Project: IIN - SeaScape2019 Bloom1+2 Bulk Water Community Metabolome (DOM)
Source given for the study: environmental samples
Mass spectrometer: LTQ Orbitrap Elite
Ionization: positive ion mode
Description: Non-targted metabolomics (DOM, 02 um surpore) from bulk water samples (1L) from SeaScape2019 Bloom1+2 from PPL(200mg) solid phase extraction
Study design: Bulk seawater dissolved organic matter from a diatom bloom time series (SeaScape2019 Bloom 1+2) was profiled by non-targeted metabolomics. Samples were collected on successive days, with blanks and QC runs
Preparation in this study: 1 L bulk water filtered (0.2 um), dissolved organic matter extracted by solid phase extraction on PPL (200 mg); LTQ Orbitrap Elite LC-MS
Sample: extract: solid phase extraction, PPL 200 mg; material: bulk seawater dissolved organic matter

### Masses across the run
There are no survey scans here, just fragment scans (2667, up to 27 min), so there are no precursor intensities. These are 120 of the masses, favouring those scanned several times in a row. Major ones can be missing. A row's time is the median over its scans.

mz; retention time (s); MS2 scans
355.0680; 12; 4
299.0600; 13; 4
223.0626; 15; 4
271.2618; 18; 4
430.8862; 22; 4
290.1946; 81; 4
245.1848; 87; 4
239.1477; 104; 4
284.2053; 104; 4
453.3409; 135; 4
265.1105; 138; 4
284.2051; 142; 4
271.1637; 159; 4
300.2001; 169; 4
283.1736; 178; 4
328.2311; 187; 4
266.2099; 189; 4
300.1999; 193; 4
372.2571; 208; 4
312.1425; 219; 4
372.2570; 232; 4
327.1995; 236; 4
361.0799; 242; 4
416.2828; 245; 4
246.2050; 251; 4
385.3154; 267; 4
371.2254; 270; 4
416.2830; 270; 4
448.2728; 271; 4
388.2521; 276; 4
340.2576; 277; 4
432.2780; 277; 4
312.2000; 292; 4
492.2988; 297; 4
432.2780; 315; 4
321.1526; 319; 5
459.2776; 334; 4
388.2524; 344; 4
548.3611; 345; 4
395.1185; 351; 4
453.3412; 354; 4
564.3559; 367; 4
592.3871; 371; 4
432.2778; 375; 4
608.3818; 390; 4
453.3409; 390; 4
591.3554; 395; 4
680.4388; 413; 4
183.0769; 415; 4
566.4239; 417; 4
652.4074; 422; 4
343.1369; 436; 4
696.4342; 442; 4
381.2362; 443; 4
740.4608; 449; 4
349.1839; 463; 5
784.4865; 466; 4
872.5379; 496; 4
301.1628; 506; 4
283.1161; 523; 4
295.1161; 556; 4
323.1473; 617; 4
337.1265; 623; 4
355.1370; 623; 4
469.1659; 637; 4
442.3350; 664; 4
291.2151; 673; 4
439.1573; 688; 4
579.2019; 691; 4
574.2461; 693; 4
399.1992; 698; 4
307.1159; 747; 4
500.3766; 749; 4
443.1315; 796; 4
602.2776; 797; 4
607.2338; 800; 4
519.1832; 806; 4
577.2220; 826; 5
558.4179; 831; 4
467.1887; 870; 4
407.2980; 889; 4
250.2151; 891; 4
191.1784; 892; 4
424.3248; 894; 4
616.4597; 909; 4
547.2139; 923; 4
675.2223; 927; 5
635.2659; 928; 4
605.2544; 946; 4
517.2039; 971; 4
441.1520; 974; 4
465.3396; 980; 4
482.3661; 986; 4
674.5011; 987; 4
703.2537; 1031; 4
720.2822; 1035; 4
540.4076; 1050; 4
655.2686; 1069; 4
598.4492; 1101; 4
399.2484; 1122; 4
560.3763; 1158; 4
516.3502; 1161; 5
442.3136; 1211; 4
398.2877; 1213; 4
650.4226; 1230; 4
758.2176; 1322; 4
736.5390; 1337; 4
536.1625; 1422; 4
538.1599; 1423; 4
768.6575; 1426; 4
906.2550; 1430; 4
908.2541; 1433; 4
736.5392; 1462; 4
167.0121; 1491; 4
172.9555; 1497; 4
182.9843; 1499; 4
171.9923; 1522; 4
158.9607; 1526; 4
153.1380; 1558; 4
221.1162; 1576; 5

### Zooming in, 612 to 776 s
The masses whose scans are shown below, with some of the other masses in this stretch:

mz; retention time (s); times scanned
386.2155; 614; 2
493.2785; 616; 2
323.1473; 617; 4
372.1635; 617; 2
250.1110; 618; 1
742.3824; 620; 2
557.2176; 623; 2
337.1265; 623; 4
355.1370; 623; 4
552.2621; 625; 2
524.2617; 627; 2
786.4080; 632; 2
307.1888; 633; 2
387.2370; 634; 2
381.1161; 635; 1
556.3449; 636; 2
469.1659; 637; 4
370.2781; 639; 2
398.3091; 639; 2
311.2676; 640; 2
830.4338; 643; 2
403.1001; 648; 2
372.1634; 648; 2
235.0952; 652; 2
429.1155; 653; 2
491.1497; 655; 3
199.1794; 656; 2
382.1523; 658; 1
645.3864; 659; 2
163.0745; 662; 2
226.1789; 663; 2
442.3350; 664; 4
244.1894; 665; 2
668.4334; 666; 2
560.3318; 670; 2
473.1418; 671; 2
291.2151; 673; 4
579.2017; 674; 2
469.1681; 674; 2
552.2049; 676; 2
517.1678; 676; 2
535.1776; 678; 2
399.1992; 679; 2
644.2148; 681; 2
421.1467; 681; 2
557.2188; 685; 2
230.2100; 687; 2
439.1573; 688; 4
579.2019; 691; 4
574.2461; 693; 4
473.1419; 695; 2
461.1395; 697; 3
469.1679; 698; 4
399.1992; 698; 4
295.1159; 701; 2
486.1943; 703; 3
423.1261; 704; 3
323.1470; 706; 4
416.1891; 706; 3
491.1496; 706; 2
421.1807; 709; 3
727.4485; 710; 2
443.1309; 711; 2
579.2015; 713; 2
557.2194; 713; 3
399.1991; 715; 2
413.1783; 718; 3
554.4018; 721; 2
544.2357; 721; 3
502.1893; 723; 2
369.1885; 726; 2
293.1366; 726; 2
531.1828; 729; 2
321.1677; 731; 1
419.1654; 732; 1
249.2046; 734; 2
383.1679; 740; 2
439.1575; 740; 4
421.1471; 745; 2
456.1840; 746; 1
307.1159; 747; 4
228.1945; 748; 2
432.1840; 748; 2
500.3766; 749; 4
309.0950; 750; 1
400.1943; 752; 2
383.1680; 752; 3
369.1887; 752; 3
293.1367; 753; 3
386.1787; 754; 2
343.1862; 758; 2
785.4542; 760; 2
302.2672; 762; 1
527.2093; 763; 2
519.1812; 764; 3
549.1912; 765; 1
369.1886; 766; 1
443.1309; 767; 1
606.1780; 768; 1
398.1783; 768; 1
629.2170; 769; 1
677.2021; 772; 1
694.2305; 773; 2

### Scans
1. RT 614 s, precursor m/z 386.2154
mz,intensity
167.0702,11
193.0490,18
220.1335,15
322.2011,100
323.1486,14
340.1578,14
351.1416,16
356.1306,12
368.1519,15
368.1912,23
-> Best ion formula, uncertain: C19H32NO7+. (p = 0.62).
Peak formulas, by exact mass: 167.0702 = C9H11O3+; 193.0490 = C10H9O4+; 220.1335 = C13H18NO2+ (loss of C6H14O5); 322.2011 = C18H28NO4+ (loss of CH2O2 + H2O); 323.1486 = C17H23O6+

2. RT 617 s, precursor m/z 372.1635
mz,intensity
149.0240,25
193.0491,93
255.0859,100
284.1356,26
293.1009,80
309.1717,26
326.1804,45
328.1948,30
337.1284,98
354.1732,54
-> Best ion formula, uncertain: C17H26NO8+.

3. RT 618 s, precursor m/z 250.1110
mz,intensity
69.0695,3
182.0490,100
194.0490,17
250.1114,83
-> Likely N-(3-methylbut-2-enyl)-2-methylsulfanyl-7H-purin-6-amine, CSc1nc(NCC=C(C)C)c2[nH]cnc2n1 (C11H15N5S, [M+H]+). (p = 0.74). Class: Imidazopyrimidines.
Structure candidates for C11H15N5S [M+H]+, most likely first: N-(3-methylbut-2-enyl)-2-methylsulfanyl-7H-purin-6-amine, CSc1nc(NCC=C(C)C)c2[nH]cnc2n1 0.74; something else 0.26
Peak formulas, by exact mass: 182.0490 = C6H8N5S+ (piece *Nc1nc(SC)nc2nc[nH]c12); 194.0490 = C7H8N5S+ (piece *CNc1nc(SC)nc2nc[nH]c12); 250.1114 = C11H16N5S+ (precursor)

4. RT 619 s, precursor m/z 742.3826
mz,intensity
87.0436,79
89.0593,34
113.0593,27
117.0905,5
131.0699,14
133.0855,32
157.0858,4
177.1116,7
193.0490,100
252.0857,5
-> Ion C33H60NO17+, likely [M+NH4]+ of C33H56O17; structure open. (p = 0.83).
Peak formulas, by exact mass: 87.0436 = C4H7O2+; 89.0593 = C4H9O2+; 113.0593 = C6H9O2+; 117.0905 = C6H13O2+; 131.0699 = C6H11O3+; 133.0855 = C6H13O3+; 157.0858 = C8H13O3+; 177.1116 = C8H17O4+; 193.0490 = C10H9O4+; 252.0857 = C12H14NO5+

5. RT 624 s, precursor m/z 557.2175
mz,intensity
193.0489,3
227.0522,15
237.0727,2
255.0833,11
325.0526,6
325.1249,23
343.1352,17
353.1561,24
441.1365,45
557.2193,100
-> Ion C24H38NaO13+, likely [M+Na]+ of C24H38O13; structure open. (p = 0.89).
Peak formulas, by exact mass: 193.0489 = C10H9O4+; 227.0522 = C8H12NaO6+; 237.0727 = C10H14NaO5+; 255.0833 = C10H16NaO6+; 325.0526 = C12H14NaO9+; 325.1249 = C14H22NaO7+; 343.1352 = C14H24NaO8+; 353.1561 = C16H26NaO7+; 441.1365 = C18H26NaO11+ (loss of C6H12O2); 557.2193 = C24H38NaO13+ (precursor)

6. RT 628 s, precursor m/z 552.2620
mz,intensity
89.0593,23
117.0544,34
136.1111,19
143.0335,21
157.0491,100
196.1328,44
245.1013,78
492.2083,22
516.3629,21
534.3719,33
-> Appears at about the same time as scan 5, and together they fit one molecule, C24H38O13, as [M+Na]+ there and [M+NH4]+ here. So this ion is probably C24H42NO13+.
Peak formulas, by exact mass: 89.0593 = C4H9O2+; 117.0544 = C5H9O3+; 136.1111 = C9H14N+; 143.0335 = C6H7O4+; 157.0491 = C7H9O4+; 196.1328 = C11H18NO2+; 245.1013 = C11H17O6+

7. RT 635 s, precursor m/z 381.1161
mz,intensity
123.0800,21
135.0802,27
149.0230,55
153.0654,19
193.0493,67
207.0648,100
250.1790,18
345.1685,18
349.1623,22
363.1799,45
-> Best ion formula, uncertain: C18H21O9+. (p = 0.82).
Peak formulas, by exact mass: 123.0800 = C8H11O+; 135.0802 = C9H11O+; 149.0230 = C8H5O3+; 193.0493 = C10H9O4+ (loss of C8H12O5); 207.0648 = C11H11O4+ (loss of C7H10O5)

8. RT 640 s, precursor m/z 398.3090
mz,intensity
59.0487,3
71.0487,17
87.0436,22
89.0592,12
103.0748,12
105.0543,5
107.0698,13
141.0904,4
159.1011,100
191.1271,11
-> Best ion formula, uncertain: C19H44NO7+. (p = 0.69).
Peak formulas, by exact mass: 71.0487 = C4H7O+; 87.0436 = C4H7O2+; 89.0592 = C4H9O2+; 103.0748 = C5H11O2+; 105.0543 = C4H9O3+; 107.0698 = C4H11O3+; 159.1011 = C8H15O3+; 191.1271 = C9H19O4+

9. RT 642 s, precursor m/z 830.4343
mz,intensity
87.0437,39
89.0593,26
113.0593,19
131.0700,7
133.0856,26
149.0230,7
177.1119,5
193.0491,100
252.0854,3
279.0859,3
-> Low-mass fragments fit 133.0856 C6H13O3+, 131.0700 C6H11O3+, 113.0593 C6H9O2+, 89.0593 C4H9O2+, 87.0437 C4H7O2+. Commonly read as 133.0856 (polyethylene glycol unit), 89.0593 (polyethylene glycol unit), though other structures fit.

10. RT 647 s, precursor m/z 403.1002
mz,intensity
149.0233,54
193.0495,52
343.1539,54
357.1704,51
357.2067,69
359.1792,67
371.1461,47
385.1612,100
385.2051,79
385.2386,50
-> Best ion formula, uncertain: C20H19O9+. A better scan would help confirm this.

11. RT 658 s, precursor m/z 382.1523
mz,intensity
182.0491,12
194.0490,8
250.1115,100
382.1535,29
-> Likely CSc1nc(NCC=C(C)C)c2ncn(C3OC(CO)C(O)C3O)c2n1 (C16H23N5O4S, [M+H]+). (p = 0.73). Class: Purine nucleosides.
Structure candidates for C16H23N5O4S [M+H]+, most likely first: CSc1nc(NCC=C(C)C)c2ncn(C3OC(CO)C(O)C3O)c2n1 0.73; something else 0.27
Peak formulas, by exact mass: 182.0491 = C6H8N5S+; 194.0490 = C7H8N5S+ (loss of C9H16O4); 250.1115 = C11H16N5S+ (piece *n1cnc2c(NCC=C(C)C)nc(SC)nc21); 382.1535 = C16H24N5O4S+ (precursor)

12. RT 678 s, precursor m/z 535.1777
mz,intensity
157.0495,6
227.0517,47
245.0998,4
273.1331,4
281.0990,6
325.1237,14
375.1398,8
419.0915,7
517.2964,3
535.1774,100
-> Best ion formula, uncertain: C24H32NaO12+. (p = 0.53).
Peak formulas, by exact mass: 157.0495 = C7H9O4+; 227.0517 = C8H12NaO6+; 273.1331 = C13H21O6+; 281.0990 = C12H18NaO6+; 325.1237 = C14H22NaO7+; 375.1398 = C18H24NaO7+ (loss of C6H8O5); 535.1774 = C24H32NaO12+ (precursor)

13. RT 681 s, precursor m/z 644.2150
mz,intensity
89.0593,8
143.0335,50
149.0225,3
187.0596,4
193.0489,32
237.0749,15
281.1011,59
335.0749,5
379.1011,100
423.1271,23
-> [M+NH4]+ of C28H34O16; a weak lead is O=C(O)C=CC(=O)OCCOCCOCCOC(=O)c1ccc(C(=O)OCCOCCOCCOC(=O)C=CC(=O)O)cc1 or something close to it. (p = 0.51). Class: Carboxylic acids and derivatives.
Peak formulas, by exact mass: 89.0593 = C4H9O2+; 143.0335 = C6H7O4+; 193.0489 = C10H9O4+; 237.0749 = C12H13O5+; 281.1011 = C14H17O6+; 335.0749 = C16H15O8+; 379.1011 = C18H19O9+; 423.1271 = C20H23O10+

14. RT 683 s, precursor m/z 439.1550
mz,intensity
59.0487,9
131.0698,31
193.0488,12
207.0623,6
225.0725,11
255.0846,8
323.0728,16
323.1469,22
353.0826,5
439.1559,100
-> Best ion formula, uncertain: C19H28NaO10+. (p = 0.64).
Peak formulas, by exact mass: 59.0487 = C3H7O+; 131.0698 = C6H11O3+; 193.0488 = C10H9O4+; 207.0623 = C9H12NaO4+; 225.0725 = C9H14NaO5+; 255.0846 = C12H15O6+ (loss of C7H13NaO4); 323.0728 = C13H16NaO8+ (loss of C6H12O2); 323.1469 = C17H23O6+ (loss of C2H5NaO4); 353.0826 = C14H18NaO9+ (loss of C5H10O); 439.1559 = C19H28NaO10+ (precursor)

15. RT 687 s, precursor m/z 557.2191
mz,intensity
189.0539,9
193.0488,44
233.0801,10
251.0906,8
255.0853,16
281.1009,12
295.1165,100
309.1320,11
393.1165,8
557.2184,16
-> Tentative formulas, best first: C26H37O13+ 0.76. Top candidate: [M+H]+ of C26H36O13. If C26H37O13+: assigned ions: 393.1165 C19H21O9+, 309.1320 C16H21O6+, 295.1165 C15H19O6+, 281.1009 C14H17O6+, 255.0853 C12H15O6+, 251.0906 C13H15O5+, 233.0801 C13H13O4+, 193.0488 C10H9O4+, 189.0539 C11H9O3+.

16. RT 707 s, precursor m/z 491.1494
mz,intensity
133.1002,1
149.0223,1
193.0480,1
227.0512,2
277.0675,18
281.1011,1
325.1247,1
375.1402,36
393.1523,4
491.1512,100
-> Ion C22H28NaO11+, likely [M+Na]+ of C22H28O11; structure open. (p = 0.81).
Peak formulas, by exact mass: 227.0512 = C8H12NaO6+; 277.0675 = C12H14NaO6+; 375.1402 = C18H24NaO7+ (loss of C4H4O4); 393.1523 = C20H25O8+ (loss of C2H3NaO3); 491.1512 = C22H28NaO11+ (precursor)

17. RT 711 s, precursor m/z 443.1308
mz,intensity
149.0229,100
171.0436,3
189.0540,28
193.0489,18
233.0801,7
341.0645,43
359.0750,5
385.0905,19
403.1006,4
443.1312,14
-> Best ion formula, uncertain: C23H23O9+. (p = 0.90).
Peak formulas, by exact mass: 149.0229 = C8H5O3+; 189.0540 = C11H9O3+; 193.0489 = C10H9O4+; 233.0801 = C13H13O4+; 341.0645 = C18H13O7+ (loss of C5H10O2); 359.0750 = C18H15O8+ (loss of C5H8O); 385.0905 = C20H17O8+ (loss of C3H6O); 443.1312 = C23H23O9+ (precursor)

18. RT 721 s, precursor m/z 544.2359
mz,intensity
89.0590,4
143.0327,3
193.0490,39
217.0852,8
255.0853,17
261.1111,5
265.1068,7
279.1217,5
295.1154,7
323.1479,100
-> Ion C25H38NO12+, likely [M+NH4]+ of C25H34O12; structure open. (p = 0.87).
Peak formulas, by exact mass: 89.0590 = C4H9O2+; 193.0490 = C10H9O4+; 217.0852 = C13H13O3+; 255.0853 = C12H15O6+; 261.1111 = C15H17O4+; 265.1068 = C14H17O5+; 279.1217 = C15H19O5+; 323.1479 = C17H23O6+

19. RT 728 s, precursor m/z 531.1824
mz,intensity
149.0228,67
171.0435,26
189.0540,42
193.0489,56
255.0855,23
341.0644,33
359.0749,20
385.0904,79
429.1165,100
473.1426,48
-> Best ion formula, uncertain: C27H31O11+. (p = 0.64).
Peak formulas, by exact mass: 149.0228 = C8H5O3+; 171.0435 = C11H7O2+; 189.0540 = C11H9O3+; 193.0489 = C10H9O4+; 255.0855 = C12H15O6+; 341.0644 = C18H13O7+ (loss of C9H18O4); 359.0749 = C18H15O8+ (loss of C9H16O3); 385.0904 = C20H17O8+ (loss of C7H14O3); 429.1165 = C22H21O9+ (loss of C5H10O2); 473.1426 = C24H25O10+ (loss of C3H6O)

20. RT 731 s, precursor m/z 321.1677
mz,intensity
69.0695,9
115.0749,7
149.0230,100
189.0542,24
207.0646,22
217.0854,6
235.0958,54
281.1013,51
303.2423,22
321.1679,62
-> Best ion formula, uncertain: C18H25O5+. (p = 0.83).
Structure candidates, most likely first: bis(3-hydroxy-2,2-dimethylpropyl) benzene-1,2-dicarboxylate, CC(C)(CO)COC(=O)c1ccccc1C(=O)OCC(C)(C)CO as [M+H-H2O]+ 0.06; O=C1OCCCCCOCCCCCOC(=O)c2ccccc21 as [M+H]+ (in silico) 0.04; something else 0.90
Peak formulas, by exact mass: 69.0695 = C5H9+; 115.0749 = C6H11O2+; 149.0230 = C8H5O3+ (loss of C10H20O2); 189.0542 = C11H9O3+ (loss of C7H16O2); 207.0646 = C11H11O4+ (loss of C7H14O); 217.0854 = C13H13O3+ (loss of C5H12O2); 235.0958 = C13H15O4+ (loss of C5H10O); 321.1679 = C18H25O5+ (precursor)

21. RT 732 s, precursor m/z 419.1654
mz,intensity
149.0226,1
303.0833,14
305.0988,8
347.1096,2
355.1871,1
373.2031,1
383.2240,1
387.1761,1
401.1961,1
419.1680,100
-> Ion C20H28NaO8+, likely [M+Na]+ of C20H28O8; structure open. (p = 0.71).
Peak formulas, by exact mass: 149.0226 = C8H5O3+; 303.0833 = C14H16NaO6+ (loss of C6H12O2); 305.0988 = C14H18NaO6+ (loss of C6H10O2); 347.1096 = C16H20NaO7+ (loss of C4H8O); 419.1680 = C20H28NaO8+ (precursor)

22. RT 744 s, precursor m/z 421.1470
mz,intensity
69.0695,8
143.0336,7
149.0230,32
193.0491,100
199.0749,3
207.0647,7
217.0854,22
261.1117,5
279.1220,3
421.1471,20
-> Best ion formula, uncertain: C21H25O9+. (p = 0.67).
Peak formulas, by exact mass: 69.0695 = C5H9+; 143.0336 = C6H7O4+; 149.0230 = C8H5O3+; 193.0491 = C10H9O4+; 207.0647 = C11H11O4+; 217.0854 = C13H13O3+; 261.1117 = C15H17O4+ (loss of C6H8O5); 421.1471 = C21H25O9+ (precursor)

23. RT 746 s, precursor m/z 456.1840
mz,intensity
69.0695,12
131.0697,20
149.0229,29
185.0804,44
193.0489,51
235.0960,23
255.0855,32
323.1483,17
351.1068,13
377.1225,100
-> Ion C21H30NO10+, likely [M+NH4]+ of C21H26O10; structure open. (p = 0.98). Class: Carboxylic acids and derivatives.
Peak formulas, by exact mass: 69.0695 = C5H9+; 131.0697 = C6H11O3+; 149.0229 = C8H5O3+; 185.0804 = C9H13O4+; 193.0489 = C10H9O4+; 235.0960 = C13H15O4+; 255.0855 = C12H15O6+; 323.1483 = C17H23O6+ (loss of C4H7NO4); 351.1068 = C17H19O8+ (loss of C4H11NO2); 377.1225 = C19H21O8+

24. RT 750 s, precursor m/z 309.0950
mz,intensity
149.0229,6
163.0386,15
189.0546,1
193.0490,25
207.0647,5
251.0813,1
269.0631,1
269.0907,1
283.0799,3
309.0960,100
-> The ion is C15H17O7+. (p = 0.95).
Peak formulas, by exact mass: 149.0229 = C8H5O3+ (loss of C7H12O4); 163.0386 = C9H7O3+ (loss of C6H10O4); 189.0546 = C11H9O3+ (loss of C4H8O4); 193.0490 = C10H9O4+ (loss of C5H8O3); 207.0647 = C11H11O4+ (loss of C4H6O3); 283.0799 = C13H15O7+ (loss of C2H2); 309.0960 = C15H17O7+ (precursor)

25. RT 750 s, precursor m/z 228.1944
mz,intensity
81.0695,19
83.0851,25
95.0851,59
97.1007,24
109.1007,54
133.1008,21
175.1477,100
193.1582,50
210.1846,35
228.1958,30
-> The ion is C13H26NO2+. (p = 1.00). Class: Fatty Acyls.
Peak formulas, by exact mass: 81.0695 = C6H9+ (loss of C7H17NO2); 83.0851 = C6H11+ (loss of C7H15NO2); 95.0851 = C7H11+ (loss of C6H15NO2); 97.1007 = C7H13+ (loss of C6H13NO2); 109.1007 = C8H13+ (loss of C5H13NO2); 133.1008 = C10H13+; 175.1477 = C13H19+ (loss of 2 H2O + NH3); 193.1582 = C13H21O+ (loss of H2O + NH3); 210.1846 = C13H24NO+ (loss of H2O); 228.1958 = C13H26NO2+ (precursor)

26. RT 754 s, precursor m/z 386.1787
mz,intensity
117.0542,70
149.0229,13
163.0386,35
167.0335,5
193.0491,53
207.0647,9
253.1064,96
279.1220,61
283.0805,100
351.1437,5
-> Ion C18H28NO8+, likely [M+NH4]+ of C18H24O8; structure open. (p = 0.97). Class: Benzene and substituted derivatives.
Peak formulas, by exact mass: 117.0542 = C5H9O3+; 149.0229 = C8H5O3+; 163.0386 = C9H7O3+; 167.0335 = C8H7O4+; 193.0491 = C10H9O4+ (loss of C8H19NO4); 207.0647 = C11H11O4+ (loss of C7H17NO4); 253.1064 = C13H17O5+ (loss of C5H11NO3); 279.1220 = C15H19O5+ (loss of C3H9NO3); 283.0805 = C13H15O7+ (loss of C5H13NO); 351.1437 = C18H23O7+ (loss of H2O + NH3)

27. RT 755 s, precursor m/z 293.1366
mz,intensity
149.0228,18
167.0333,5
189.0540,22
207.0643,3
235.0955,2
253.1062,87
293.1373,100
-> Best ion formula, uncertain: C16H21O5+. (p = 0.78).
Peak formulas, by exact mass: 149.0228 = C8H5O3+ (loss of C8H16O2); 167.0333 = C8H7O4+ (loss of C8H14O); 189.0540 = C11H9O3+ (loss of C5H12O2); 253.1062 = C13H17O5+ (loss of C3H4); 293.1373 = C16H21O5+ (precursor)

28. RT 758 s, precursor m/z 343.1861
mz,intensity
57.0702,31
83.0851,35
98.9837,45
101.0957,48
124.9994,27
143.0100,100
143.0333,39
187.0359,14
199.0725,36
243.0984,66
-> Ion C14H32O7P+, likely [M+H]+ of C14H31O7P; structure open. (p = 0.95). Class: Organic phosphoric acids and derivatives.
Peak formulas, by exact mass: 57.0702 = C4H9+; 83.0851 = C6H11+; 98.9837 = H4O4P+; 101.0957 = C6H13O+; 124.9994 = C2H6O4P+; 143.0100 = C2H8O5P+; 143.0333 = C6H7O4+; 187.0359 = C4H12O6P+ (loss of C10H20O); 199.0725 = C6H16O5P+ (loss of C8H16O2); 243.0984 = C8H20O6P+ (loss of C6H12O)

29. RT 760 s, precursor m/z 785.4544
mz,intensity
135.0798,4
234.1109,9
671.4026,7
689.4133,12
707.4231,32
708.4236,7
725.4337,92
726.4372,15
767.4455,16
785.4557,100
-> Losses from the precursor: H2O to 767.4455, C2H4O2 to 725.4337.

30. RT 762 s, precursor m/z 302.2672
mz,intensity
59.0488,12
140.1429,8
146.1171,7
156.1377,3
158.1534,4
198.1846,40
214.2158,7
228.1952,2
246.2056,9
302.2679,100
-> The ion is C17H36NO3+. (p = 0.93).
Peak formulas, by exact mass: 59.0488 = C3H7O+; 140.1429 = C9H18N+ (loss of C8H18O3); 146.1171 = C7H16NO2+ (loss of C10H20O); 156.1377 = C9H18NO+ (loss of C8H18O2); 158.1534 = C9H20NO+ (loss of C8H16O2); 198.1846 = C12H24NO+ (loss of C5H12O2); 214.2158 = C13H28NO+ (loss of C4H8O2); 228.1952 = C13H26NO2+ (loss of C4H10O); 246.2056 = C13H28NO3+ (loss of C4H8); 302.2679 = C17H36NO3+ (precursor)

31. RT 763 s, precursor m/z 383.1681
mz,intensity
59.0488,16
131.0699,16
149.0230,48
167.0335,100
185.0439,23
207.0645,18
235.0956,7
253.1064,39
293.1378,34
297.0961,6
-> Ion C19H27O8+, likely [M+H]+ of C19H26O8; structure open. (p = 0.75). Class: Benzene and substituted derivatives.
Peak formulas, by exact mass: 59.0488 = C3H7O+; 131.0699 = C6H11O3+; 149.0230 = C8H5O3+; 167.0335 = C8H7O4+; 185.0439 = C8H9O5+ (loss of C11H18O3); 207.0645 = C11H11O4+ (loss of C8H16O4); 235.0956 = C13H15O4+ (loss of C6H12O4); 253.1064 = C13H17O5+ (loss of C6H10O3); 293.1378 = C16H21O5+ (loss of C3H6O3); 297.0961 = C14H17O7+ (loss of C5H10O)

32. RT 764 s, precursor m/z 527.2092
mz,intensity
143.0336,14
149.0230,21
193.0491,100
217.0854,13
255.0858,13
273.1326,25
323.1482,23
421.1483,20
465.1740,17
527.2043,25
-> Best ion formula, uncertain: C25H35O12+. (p = 0.69).
Peak formulas, by exact mass: 143.0336 = C6H7O4+; 149.0230 = C8H5O3+; 193.0491 = C10H9O4+; 217.0854 = C13H13O3+; 255.0858 = C12H15O6+; 273.1326 = C13H21O6+; 323.1482 = C17H23O6+; 421.1483 = C21H25O9+ (loss of C4H10O3); 465.1740 = C23H29O10+ (loss of C2H6O2); 527.2043 = C25H35O12+ (precursor)

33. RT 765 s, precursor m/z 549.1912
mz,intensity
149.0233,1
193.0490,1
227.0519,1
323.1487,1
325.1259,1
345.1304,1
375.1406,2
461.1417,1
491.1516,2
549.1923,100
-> Best ion formula, uncertain: C25H34NaO12+. (p = 0.88).
Peak formulas, by exact mass: 149.0233 = C8H5O3+; 193.0490 = C10H9O4+; 227.0519 = C8H12NaO6+; 323.1487 = C17H23O6+; 345.1304 = C17H22NaO6+; 375.1406 = C18H24NaO7+ (loss of C7H10O5); 549.1923 = C25H34NaO12+ (precursor)

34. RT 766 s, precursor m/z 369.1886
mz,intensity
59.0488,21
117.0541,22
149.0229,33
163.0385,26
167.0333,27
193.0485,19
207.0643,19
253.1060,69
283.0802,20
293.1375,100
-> Ion C19H29O7+, likely [M+H]+ of C19H28O7; structure open. (p = 0.75).
Peak formulas, by exact mass: 59.0488 = C3H7O+; 117.0541 = C5H9O3+; 149.0229 = C8H5O3+; 163.0385 = C9H7O3+; 167.0333 = C8H7O4+; 193.0485 = C10H9O4+ (loss of C9H20O3); 207.0643 = C11H11O4+ (loss of C8H18O3); 253.1060 = C13H17O5+ (loss of C6H12O2); 283.0802 = C13H15O7+ (loss of C6H14); 293.1375 = C16H21O5+ (loss of C3H8O2)

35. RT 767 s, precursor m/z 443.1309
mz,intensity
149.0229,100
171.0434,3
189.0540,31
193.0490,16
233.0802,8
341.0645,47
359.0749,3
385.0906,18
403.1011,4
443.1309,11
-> Best ion formula, uncertain: C23H23O9+. (p = 0.90).
Peak formulas, by exact mass: 149.0229 = C8H5O3+; 189.0540 = C11H9O3+; 193.0490 = C10H9O4+; 233.0802 = C13H13O4+; 341.0645 = C18H13O7+ (loss of C5H10O2); 385.0906 = C20H17O8+ (loss of C3H6O); 443.1309 = C23H23O9+ (precursor)

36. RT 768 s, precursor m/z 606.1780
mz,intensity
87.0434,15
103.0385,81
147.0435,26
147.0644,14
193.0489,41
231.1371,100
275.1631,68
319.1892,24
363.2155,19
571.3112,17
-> Tentative formulas, best first: C28H32NO14+ 0.61. If C28H32NO14+: peaks explained: 319.1892 C19H27O4+, 275.1631 C17H23O3+, 231.1371 C15H19O2+, 193.0489 C10H9O4+, 147.0644 C6H11O4+, 147.0435 C9H7O2+, 103.0385 C4H7O3+, 87.0434 C4H7O2+.

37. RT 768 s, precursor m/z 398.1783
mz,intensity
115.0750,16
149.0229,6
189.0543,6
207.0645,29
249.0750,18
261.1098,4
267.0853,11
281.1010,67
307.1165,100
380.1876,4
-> Ion C19H28NO8+, likely [M+NH4]+ of C19H24O8; structure open. (p = 0.97).
Peak formulas, by exact mass: 115.0750 = C6H11O2+; 149.0229 = C8H5O3+; 189.0543 = C11H9O3+; 207.0645 = C11H11O4+ (loss of C8H17NO4); 249.0750 = C13H13O5+ (loss of C6H15NO3); 267.0853 = C13H15O6+ (loss of C6H13NO2); 281.1010 = C14H17O6+ (loss of C5H11NO2); 307.1165 = C16H19O6+ (loss of C3H9NO2)

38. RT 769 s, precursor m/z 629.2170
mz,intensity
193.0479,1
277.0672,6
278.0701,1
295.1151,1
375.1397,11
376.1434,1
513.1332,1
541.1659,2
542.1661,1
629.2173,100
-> Ion C30H38NaO13+, likely [M+Na]+ of C30H38O13; structure open. (p = 0.97).
Peak formulas, by exact mass: 193.0479 = C10H9O4+; 277.0672 = C12H14NaO6+; 295.1151 = C13H20NaO6+; 375.1397 = C18H24NaO7+; 541.1659 = C26H30NaO11+ (loss of C4H8O2); 629.2173 = C30H38NaO13+ (precursor)

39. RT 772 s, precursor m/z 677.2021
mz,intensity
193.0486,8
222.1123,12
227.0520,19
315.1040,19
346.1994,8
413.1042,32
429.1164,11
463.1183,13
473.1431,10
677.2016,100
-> Ion C30H38NaO16+, likely [M+Na]+ of C30H38O16; structure open. (p = 0.94).
Peak formulas, by exact mass: 193.0486 = C10H9O4+; 227.0520 = C8H12NaO6+; 315.1040 = C12H20NaO8+; 413.1042 = C16H22NaO11+; 429.1164 = C22H21O9+; 463.1183 = C20H24NaO11+; 473.1431 = C24H25O10+; 677.2016 = C30H38NaO16+ (precursor)

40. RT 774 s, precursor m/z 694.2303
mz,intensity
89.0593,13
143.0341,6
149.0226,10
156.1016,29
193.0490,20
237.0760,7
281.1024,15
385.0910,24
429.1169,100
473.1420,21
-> The ion is C32H40NO16+. (p = 0.95). Class: Carboxylic acids and derivatives.
Peak formulas, by exact mass: 89.0593 = C4H9O2+; 143.0341 = C6H7O4+; 149.0226 = C8H5O3+; 156.1016 = C8H14NO2+; 193.0490 = C10H9O4+; 385.0910 = C20H17O8+; 429.1169 = C22H21O9+; 473.1420 = C24H25O10+

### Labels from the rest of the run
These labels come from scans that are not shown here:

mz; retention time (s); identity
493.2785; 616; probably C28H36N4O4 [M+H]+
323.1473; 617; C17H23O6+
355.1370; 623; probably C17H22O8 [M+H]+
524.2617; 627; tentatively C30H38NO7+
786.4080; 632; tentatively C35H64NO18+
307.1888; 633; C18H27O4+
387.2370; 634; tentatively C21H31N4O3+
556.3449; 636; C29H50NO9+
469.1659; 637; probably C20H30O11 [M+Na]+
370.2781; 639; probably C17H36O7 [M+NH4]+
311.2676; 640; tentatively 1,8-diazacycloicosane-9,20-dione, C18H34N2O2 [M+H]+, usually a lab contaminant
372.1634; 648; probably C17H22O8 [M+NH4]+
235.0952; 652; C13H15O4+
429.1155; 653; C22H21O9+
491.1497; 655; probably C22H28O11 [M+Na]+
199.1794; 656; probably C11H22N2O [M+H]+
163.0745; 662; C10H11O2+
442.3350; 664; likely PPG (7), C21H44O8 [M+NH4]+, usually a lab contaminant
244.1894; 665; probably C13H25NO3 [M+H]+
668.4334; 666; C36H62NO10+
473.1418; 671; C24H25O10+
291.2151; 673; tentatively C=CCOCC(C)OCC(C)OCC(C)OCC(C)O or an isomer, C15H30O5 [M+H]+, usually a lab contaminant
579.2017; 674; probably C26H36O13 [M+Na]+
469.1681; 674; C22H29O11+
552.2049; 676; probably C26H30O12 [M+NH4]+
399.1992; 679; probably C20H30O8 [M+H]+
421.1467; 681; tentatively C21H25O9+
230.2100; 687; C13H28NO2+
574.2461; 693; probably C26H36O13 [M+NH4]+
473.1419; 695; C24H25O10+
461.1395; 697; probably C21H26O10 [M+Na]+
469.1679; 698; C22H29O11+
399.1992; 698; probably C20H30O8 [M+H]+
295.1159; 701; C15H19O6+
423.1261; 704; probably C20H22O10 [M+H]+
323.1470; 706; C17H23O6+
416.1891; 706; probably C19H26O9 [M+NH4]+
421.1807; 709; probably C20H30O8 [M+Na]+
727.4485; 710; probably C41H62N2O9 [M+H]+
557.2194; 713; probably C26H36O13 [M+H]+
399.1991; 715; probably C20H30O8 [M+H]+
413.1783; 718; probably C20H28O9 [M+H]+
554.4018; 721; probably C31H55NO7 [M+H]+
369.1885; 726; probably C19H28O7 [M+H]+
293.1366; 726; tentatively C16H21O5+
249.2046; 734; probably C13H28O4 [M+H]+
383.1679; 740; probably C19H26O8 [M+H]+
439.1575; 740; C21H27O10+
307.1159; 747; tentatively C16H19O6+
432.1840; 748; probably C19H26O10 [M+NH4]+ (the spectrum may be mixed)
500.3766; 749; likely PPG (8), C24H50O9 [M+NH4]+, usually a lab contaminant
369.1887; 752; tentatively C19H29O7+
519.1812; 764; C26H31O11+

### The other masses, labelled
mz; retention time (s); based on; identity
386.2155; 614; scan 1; tentatively C19H32NO7+
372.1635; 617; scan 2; tentatively C17H26NO8+
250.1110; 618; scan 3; likely N-(3-methylbut-2-enyl)-2-methylsulfanyl-7H-purin-6-amine, C11H15N5S [M+H]+
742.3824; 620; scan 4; probably C33H56O17 [M+NH4]+
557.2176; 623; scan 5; probably C24H38O13 [M+Na]+
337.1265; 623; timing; probably [M+H-H2O]+ of the molecule that gives 355.1370 (C17H22O8)
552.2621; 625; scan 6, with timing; probably [M+NH4]+ of the molecule that gives 557.2176 (C24H38O13)
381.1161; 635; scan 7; tentatively C18H21O9+
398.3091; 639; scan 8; tentatively C19H44NO7+
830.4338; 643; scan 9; unknown
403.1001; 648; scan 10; tentatively C20H19O9+
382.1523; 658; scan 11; likely CSc1nc(NCC=C(C)C)c2ncn(C3OC(CO)C(O)C3O)c2n1, C16H23N5O4S [M+H]+
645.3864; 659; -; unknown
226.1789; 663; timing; probably [M+H-H2O]+ of the molecule that gives 244.1894 (C13H25NO3)
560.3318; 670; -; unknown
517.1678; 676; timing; probably [M+H-H2O]+ of the molecule that gives 552.2049 (C26H30O12)
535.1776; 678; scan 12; tentatively C24H32NaO12+
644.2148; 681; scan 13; tentatively O=C(O)C=CC(=O)OCCOCCOCCOC(=O)c1ccc(C(=O)OCCOCCOCCOC(=O)C=CC(=O)O)cc1 or an isomer, C28H34O16 [M+NH4]+, usually a lab contaminant
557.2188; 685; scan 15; unknown
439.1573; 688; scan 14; tentatively C19H28NaO10+
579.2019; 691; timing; probably [M+Na]+ of the molecule that gives 574.2461 (C26H36O13)
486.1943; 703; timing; probably [M+NH4]+ of the molecule that gives 491.1496 (C22H28O11)
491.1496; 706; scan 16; probably C22H28O11 [M+Na]+
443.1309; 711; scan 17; tentatively C23H23O9+
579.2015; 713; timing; probably [M+Na]+ of the molecule that gives 557.2194 (C26H36O13)
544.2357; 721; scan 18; probably C25H34O12 [M+NH4]+
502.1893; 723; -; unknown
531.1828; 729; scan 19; tentatively C27H31O11+
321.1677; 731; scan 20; tentatively C18H25O5+
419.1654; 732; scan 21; probably C20H28O8 [M+Na]+
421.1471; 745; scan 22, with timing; probably [M+H-H2O]+ of the molecule that gives 456.1840 (C21H26O10)
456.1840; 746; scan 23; probably C21H26O10 [M+NH4]+
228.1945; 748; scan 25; C13H26NO2+
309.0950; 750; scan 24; C15H17O7+
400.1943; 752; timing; probably [M+NH4]+ of the molecule that gives 383.1680 (C19H26O8)
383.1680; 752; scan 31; probably C19H26O8 [M+H]+
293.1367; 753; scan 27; tentatively C16H21O5+
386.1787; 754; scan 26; probably C18H24O8 [M+NH4]+
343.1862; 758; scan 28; probably C14H31O7P [M+H]+
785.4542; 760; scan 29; unknown
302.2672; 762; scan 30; C17H36NO3+
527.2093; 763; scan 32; tentatively C25H35O12+
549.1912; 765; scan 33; tentatively C25H34NaO12+
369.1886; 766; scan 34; probably C19H28O7 [M+H]+
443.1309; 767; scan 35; tentatively C23H23O9+
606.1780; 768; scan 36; unknown
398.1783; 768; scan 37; probably C19H24O8 [M+NH4]+
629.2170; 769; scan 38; probably C30H38O13 [M+Na]+
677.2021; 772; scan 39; probably C30H38O16 [M+Na]+
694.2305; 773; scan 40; C32H40NO16+

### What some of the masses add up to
- At 623 s, 2 masses probably come from one molecule, C24H38O13: 557.2176 [M+Na]+ and 552.2621 [M+NH4]+.
- At 623 s, 2 masses probably come from one molecule, C17H22O8: 355.1370 [M+H]+ and 337.1265 [M+H-H2O]+.
- At 665 s, 2 masses probably come from one molecule, C13H25NO3: 244.1894 [M+H]+ and 226.1789 [M+H-H2O]+.
- At 676 s, 2 masses probably come from one molecule, C26H30O12: 552.2049 [M+NH4]+ and 517.1678 [M+H-H2O]+.
- At 693 s, 2 masses probably come from one molecule, C26H36O13: 574.2461 [M+NH4]+ and 579.2019 [M+Na]+.
- At 706 s, 2 masses probably come from one molecule, C22H28O11: 491.1496 [M+Na]+ and 486.1943 [M+NH4]+.
- At 713 s, 2 masses probably come from one molecule, C26H36O13: 557.2194 [M+H]+ and 579.2015 [M+Na]+.
- At 746 s, 2 masses probably come from one molecule, C21H26O10: 456.1840 [M+NH4]+ and 421.1471 [M+H-H2O]+.
- At 752 s, 2 masses probably come from one molecule, C19H26O8: 383.1680 [M+H]+ and 400.1943 [M+NH4]+.